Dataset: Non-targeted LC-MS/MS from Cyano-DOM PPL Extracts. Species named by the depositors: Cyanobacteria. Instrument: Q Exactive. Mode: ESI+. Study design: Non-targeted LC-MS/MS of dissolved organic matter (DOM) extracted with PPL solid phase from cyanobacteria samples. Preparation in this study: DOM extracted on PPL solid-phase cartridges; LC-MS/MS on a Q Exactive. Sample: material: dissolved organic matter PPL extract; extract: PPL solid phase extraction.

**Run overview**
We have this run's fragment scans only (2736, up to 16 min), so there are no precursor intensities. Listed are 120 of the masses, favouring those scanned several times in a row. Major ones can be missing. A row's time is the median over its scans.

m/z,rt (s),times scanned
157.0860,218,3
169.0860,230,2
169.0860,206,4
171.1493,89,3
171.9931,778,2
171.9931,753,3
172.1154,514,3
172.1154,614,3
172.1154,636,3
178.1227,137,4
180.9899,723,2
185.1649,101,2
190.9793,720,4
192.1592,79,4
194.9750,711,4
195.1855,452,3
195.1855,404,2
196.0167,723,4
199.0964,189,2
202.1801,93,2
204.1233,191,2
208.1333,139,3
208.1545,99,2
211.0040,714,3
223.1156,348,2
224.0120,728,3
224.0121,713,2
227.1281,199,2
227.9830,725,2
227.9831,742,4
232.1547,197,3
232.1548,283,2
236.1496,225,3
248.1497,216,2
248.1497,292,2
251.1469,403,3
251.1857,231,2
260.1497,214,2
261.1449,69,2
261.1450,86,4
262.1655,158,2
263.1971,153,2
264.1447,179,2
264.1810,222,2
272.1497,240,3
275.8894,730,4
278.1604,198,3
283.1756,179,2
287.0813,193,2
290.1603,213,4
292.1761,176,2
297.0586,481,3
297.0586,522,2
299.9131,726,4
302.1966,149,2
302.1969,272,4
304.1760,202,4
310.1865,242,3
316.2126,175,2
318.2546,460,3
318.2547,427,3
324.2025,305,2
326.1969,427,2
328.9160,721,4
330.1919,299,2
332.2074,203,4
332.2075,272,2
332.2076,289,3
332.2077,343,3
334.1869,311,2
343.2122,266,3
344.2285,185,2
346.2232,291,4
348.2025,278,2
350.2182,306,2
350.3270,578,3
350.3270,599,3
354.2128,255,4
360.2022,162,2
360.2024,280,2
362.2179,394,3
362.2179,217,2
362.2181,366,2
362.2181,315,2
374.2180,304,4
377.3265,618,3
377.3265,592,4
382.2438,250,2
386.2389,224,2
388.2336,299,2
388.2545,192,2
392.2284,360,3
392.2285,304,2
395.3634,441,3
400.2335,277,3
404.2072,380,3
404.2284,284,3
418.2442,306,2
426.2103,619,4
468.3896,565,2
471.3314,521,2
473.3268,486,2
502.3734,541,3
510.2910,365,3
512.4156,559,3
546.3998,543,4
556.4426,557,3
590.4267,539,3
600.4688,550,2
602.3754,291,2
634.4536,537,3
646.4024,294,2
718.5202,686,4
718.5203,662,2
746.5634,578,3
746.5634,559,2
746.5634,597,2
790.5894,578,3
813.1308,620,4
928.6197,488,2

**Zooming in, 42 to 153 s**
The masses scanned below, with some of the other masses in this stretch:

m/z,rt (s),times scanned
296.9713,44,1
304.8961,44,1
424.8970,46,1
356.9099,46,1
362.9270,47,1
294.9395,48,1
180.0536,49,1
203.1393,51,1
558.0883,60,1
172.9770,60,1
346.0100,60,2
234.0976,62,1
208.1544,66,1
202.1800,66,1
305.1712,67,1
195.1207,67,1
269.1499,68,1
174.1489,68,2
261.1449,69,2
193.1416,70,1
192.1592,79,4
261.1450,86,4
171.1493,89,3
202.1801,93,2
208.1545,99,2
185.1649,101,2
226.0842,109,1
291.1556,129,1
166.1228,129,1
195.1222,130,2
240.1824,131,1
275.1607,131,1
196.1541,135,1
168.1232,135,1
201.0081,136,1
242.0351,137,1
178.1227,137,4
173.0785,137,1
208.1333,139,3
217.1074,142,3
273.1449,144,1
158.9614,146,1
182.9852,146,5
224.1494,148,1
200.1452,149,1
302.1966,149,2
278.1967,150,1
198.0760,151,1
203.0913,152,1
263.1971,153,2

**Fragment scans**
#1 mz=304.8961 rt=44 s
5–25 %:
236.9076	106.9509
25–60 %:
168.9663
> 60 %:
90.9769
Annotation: Likely inorganic or metal-containing ion. A better scan would help confirm this.

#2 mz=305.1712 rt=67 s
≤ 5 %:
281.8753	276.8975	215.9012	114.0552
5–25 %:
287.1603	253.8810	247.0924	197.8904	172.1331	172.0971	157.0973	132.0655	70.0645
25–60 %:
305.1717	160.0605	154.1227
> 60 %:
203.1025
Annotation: Likely formula C13H24N2O6 ([M+H]+, ion C13H25N2O6+). Likely class: Carboxylic acids and derivatives.
Fragment ions: 70.0645 C4H8N+ | 114.0552 C5H8NO2+ loss of C8H17NO4 | 132.0655 C5H10NO3+ loss of C8H15NO3 | 154.1227 C9H16NO+ loss of C4H9NO5 | 157.0973 C7H13N2O2+ loss of C6H12O4 | 160.0605 C6H10NO4+ loss of C7H15NO2 | 172.0971 C8H14NO3+ loss of C5H11NO3 | 172.1331 C9H18NO2+ loss of C4H7NO4 | 203.1025 C8H15N2O4+ loss of C5H10O2 | 247.0924 C9H15N2O6+ loss of C4H10 | 287.1603 C13H23N2O5+ loss of H2O | 305.1717 precursor

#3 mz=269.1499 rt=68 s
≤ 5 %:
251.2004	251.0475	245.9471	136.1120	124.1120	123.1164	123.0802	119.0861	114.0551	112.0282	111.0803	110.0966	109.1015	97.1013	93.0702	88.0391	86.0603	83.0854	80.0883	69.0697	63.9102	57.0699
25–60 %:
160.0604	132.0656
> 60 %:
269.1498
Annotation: Formula candidates: C13H21N2O4+, score 0.42. Small ions: 132.0656 C5H10NO3+, 114.0551 C5H8NO2+, 110.0966 C7H12N+, 109.1015 C8H13+, 97.1013 C7H13+, 93.0702 C7H9+, 88.0391 C3H6NO2+, 83.0854 C6H11+, 69.0697 C5H9+, 57.0699 C4H9+.

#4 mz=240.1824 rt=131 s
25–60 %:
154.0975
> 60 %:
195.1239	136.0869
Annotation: The ion is C10H26NO5+. A better scan would help confirm this.

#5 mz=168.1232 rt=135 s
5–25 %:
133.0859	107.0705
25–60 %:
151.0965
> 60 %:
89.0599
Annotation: [M+NH4]+ of C6H14O4, probably Triethylene glycol, OCCOCCOCCO. Likely class: Organooxygen compounds.
Fragment ions: 89.0599 C4H9O2+ | 107.0705 C4H11O3+ loss of C2H7NO | 151.0965 C6H15O4+ loss of NH3
Candidates for C6H14O4 [M+NH4]+, with the chance of each: 81% Triethylene glycol, OCCOCCOCCO | 19% none of these

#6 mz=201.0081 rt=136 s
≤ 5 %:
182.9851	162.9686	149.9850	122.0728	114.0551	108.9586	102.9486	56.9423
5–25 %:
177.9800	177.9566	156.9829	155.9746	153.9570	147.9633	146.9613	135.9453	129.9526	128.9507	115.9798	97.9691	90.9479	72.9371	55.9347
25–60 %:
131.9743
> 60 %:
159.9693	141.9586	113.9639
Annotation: Likely inorganic or metal-containing ion.

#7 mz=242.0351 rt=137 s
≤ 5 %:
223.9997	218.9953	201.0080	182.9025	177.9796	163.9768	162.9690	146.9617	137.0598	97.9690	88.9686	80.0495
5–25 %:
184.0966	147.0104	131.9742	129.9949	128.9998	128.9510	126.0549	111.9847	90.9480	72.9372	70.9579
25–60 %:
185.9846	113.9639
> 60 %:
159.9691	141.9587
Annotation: Likely inorganic or metal-containing ion.

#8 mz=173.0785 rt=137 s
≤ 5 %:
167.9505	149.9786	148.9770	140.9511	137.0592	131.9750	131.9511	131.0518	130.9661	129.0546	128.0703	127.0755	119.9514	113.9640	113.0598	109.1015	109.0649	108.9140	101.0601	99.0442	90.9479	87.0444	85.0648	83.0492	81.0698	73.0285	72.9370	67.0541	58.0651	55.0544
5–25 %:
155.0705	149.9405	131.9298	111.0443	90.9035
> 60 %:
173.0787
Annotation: Elutes with scan 5, and together they fit one molecule, C6H14O4, as [M+NH4]+ there and [M+Na]+ here. The ion is then C6H14NaO4+.

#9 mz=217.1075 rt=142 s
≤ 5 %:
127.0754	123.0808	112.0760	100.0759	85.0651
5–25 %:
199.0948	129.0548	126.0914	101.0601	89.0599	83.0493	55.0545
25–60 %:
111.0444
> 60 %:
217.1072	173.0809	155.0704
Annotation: Tentatively Lactone G (AA-DEG), O=C1CCCCC(=O)OCCOCCO1 or a related isomer (C10H16O5, [M+H]+).
Fragment ions: 55.0545 C4H7+ loss of C6H10O5 | 83.0493 C5H7O+ loss of C5H10O4 | 89.0599 C4H9O2+ loss of C6H8O3 | 101.0601 C5H9O2+ loss of C5H8O3 | 111.0444 C6H7O2+ loss of C4H10O3 | 129.0548 C6H9O3+ loss of C4H8O2 | 155.0704 C8H11O3+ loss of C2H6O2 | 173.0809 C8H13O4+ loss of C2H4O | 217.1072 precursor
Candidates for C10H16O5 [M+H]+, with the chance of each: 31% Lactone G (AA-DEG), O=C1CCCCC(=O)OCCOCCO1 | 69% none of these

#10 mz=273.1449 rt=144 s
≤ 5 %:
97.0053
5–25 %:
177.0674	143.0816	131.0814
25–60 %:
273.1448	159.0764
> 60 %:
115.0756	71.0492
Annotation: Best ion formula, uncertain: C12H21N2O5+.
Fragment ions: 71.0492 C4H7O+ | 115.0756 C6H11O2+ loss of C6H10N2O3 | 131.0814 C5H11N2O2+ loss of C7H10O3 | 143.0816 C6H11N2O2+ loss of C6H10O3 | 159.0764 C6H11N2O3+ loss of C6H10O2 | 273.1448 precursor

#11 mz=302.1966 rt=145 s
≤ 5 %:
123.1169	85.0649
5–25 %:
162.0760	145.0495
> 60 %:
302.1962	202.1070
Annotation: [M+H]+ of C15H27NO5, probably CC1(C)CC(O)CC(C)(C)N1CCOC(=O)CCC(=O)O.
Fragment ions: 85.0649 C5H9O+ | 123.1169 C9H15+ loss of C6H13NO5 | 145.0495 C6H9O4+ loss of C9H19NO | 162.0760 C6H12NO4+ loss of C9H16O | 202.1070 C9H16NO4+ loss of C6H12O | 302.1962 precursor
Candidates for C15H27NO5 [M+H]+, with the chance of each: 73% CC1(C)CC(O)CC(C)(C)N1CCOC(=O)CCC(=O)O | 27% none of these

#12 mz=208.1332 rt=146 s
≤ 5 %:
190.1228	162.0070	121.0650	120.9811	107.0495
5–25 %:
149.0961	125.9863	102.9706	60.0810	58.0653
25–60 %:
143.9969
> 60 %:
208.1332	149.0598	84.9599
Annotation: The ion is C12H18NO2+. A better scan would help confirm this.

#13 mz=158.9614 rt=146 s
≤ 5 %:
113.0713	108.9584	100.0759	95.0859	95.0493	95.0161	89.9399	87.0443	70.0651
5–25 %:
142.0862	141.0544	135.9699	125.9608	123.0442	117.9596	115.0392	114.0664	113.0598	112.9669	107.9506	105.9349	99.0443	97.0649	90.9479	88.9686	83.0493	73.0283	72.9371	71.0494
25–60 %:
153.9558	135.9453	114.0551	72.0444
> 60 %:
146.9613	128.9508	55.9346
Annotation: Likely salt cluster ion.

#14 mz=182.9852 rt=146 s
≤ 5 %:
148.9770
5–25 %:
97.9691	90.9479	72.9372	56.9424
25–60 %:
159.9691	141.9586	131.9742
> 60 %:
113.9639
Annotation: Likely inorganic or metal-containing ion.

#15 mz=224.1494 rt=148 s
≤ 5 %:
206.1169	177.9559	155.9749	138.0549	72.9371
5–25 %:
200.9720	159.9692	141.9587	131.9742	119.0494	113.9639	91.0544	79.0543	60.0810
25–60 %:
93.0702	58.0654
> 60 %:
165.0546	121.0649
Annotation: Small ions: 60.0810 C3H10N+, 58.0654 C3H8N+.

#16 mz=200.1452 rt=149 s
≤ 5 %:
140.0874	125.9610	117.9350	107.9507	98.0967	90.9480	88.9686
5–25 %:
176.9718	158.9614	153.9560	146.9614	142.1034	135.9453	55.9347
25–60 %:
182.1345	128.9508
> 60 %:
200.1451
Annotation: Neutral losses: H2O to 182.1345. Small ions: 98.0967 C6H12N+.

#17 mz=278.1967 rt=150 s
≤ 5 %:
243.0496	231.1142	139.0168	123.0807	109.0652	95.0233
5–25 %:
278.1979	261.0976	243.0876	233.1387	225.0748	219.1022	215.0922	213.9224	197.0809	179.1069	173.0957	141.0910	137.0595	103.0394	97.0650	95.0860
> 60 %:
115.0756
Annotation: Best ion formula, uncertain: C13H28NO5+.
Fragment ions: 95.0860 C7H11+ | 97.0650 C6H9O+ | 103.0394 C4H7O3+ loss of C9H21NO2 | 109.0652 C7H9O+ | 115.0756 C6H11O2+ loss of C7H17NO3 | 123.0807 C8H11O+ | 137.0595 C8H9O2+ | 141.0910 C8H13O2+ | 179.1069 C11H15O2+ | 233.1387 C11H21O5+ loss of C2H7N | 278.1979 precursor

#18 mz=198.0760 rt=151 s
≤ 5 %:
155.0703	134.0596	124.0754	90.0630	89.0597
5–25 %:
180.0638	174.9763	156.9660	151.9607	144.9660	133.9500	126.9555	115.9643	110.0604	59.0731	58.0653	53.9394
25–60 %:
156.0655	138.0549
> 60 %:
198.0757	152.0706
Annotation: Likely formula C9H11NO4 ([M+H]+, ion C9H12NO4+).
Fragment ions: 58.0653 C3H8N+ loss of C6H4O4 | 110.0604 C6H8NO+ loss of C3H4O3 | 134.0596 C8H8NO+ loss of CH2O2 + H2O | 138.0549 C7H8NO2+ loss of C2H4O2 | 152.0706 C8H10NO2+ loss of CH2O2 | 156.0655 C7H10NO3+ loss of C2H2O | 198.0757 precursor

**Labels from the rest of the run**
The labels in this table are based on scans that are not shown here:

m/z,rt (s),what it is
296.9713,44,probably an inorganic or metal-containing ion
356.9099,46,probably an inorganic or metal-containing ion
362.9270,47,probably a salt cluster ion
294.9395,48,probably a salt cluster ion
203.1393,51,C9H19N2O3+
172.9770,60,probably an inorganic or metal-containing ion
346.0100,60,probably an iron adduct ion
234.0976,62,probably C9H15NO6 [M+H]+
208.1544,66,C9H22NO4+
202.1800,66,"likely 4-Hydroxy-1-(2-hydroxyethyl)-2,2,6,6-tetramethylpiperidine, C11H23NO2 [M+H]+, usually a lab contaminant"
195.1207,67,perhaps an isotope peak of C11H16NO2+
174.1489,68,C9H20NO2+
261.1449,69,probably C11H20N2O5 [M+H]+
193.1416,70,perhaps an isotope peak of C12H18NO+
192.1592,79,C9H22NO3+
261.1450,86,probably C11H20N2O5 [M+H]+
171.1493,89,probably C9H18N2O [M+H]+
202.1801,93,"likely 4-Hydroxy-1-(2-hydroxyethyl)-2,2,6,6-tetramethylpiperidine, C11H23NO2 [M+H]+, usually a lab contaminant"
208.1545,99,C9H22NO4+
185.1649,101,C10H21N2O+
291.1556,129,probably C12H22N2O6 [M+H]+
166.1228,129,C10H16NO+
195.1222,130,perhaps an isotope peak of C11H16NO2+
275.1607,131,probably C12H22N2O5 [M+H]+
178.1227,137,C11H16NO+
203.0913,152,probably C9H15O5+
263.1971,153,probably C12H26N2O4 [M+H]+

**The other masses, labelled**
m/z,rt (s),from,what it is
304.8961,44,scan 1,probably an inorganic or metal-containing ion
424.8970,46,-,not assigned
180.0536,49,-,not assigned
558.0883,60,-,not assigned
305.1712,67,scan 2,probably C13H24N2O6 [M+H]+
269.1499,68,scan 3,not assigned
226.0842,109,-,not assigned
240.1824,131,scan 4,probably C10H26NO5+
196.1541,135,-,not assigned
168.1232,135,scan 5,"likely Triethylene glycol, C6H14O4 [M+NH4]+, usually a lab contaminant"
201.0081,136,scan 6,probably an inorganic or metal-containing ion
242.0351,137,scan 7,probably an inorganic or metal-containing ion
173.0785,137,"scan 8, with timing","probably [M+Na]+ of the molecule that gives 168.1232 (likely Triethylene glycol), usually a lab contaminant"
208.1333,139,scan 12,probably C12H18NO2+
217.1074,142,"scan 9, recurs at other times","tentatively Lactone G (AA-DEG) or an isomer, C10H16O5 [M+H]+, usually a lab contaminant (perhaps background, or a peak's tail)"
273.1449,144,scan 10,tentatively C12H21N2O5+
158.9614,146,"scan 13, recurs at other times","probably a salt cluster ion (perhaps background, or a peak's tail)"
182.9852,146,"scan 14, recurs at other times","probably an inorganic or metal-containing ion (perhaps background, or a peak's tail)"
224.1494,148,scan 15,not assigned
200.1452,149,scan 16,not assigned
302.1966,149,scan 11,"likely CC1(C)CC(O)CC(C)(C)N1CCOC(=O)CCC(=O)O, C15H27NO5 [M+H]+, usually a lab contaminant"
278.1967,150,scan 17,tentatively C13H28NO5+
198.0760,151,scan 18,probably C9H11NO4 [M+H]+

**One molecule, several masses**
- At 135 s, 2 masses probably come from one molecule, likely Triethylene glycol (C6H14O4), usually a lab contaminant: 168.1232 [M+NH4]+ and 173.0785 [M+Na]+.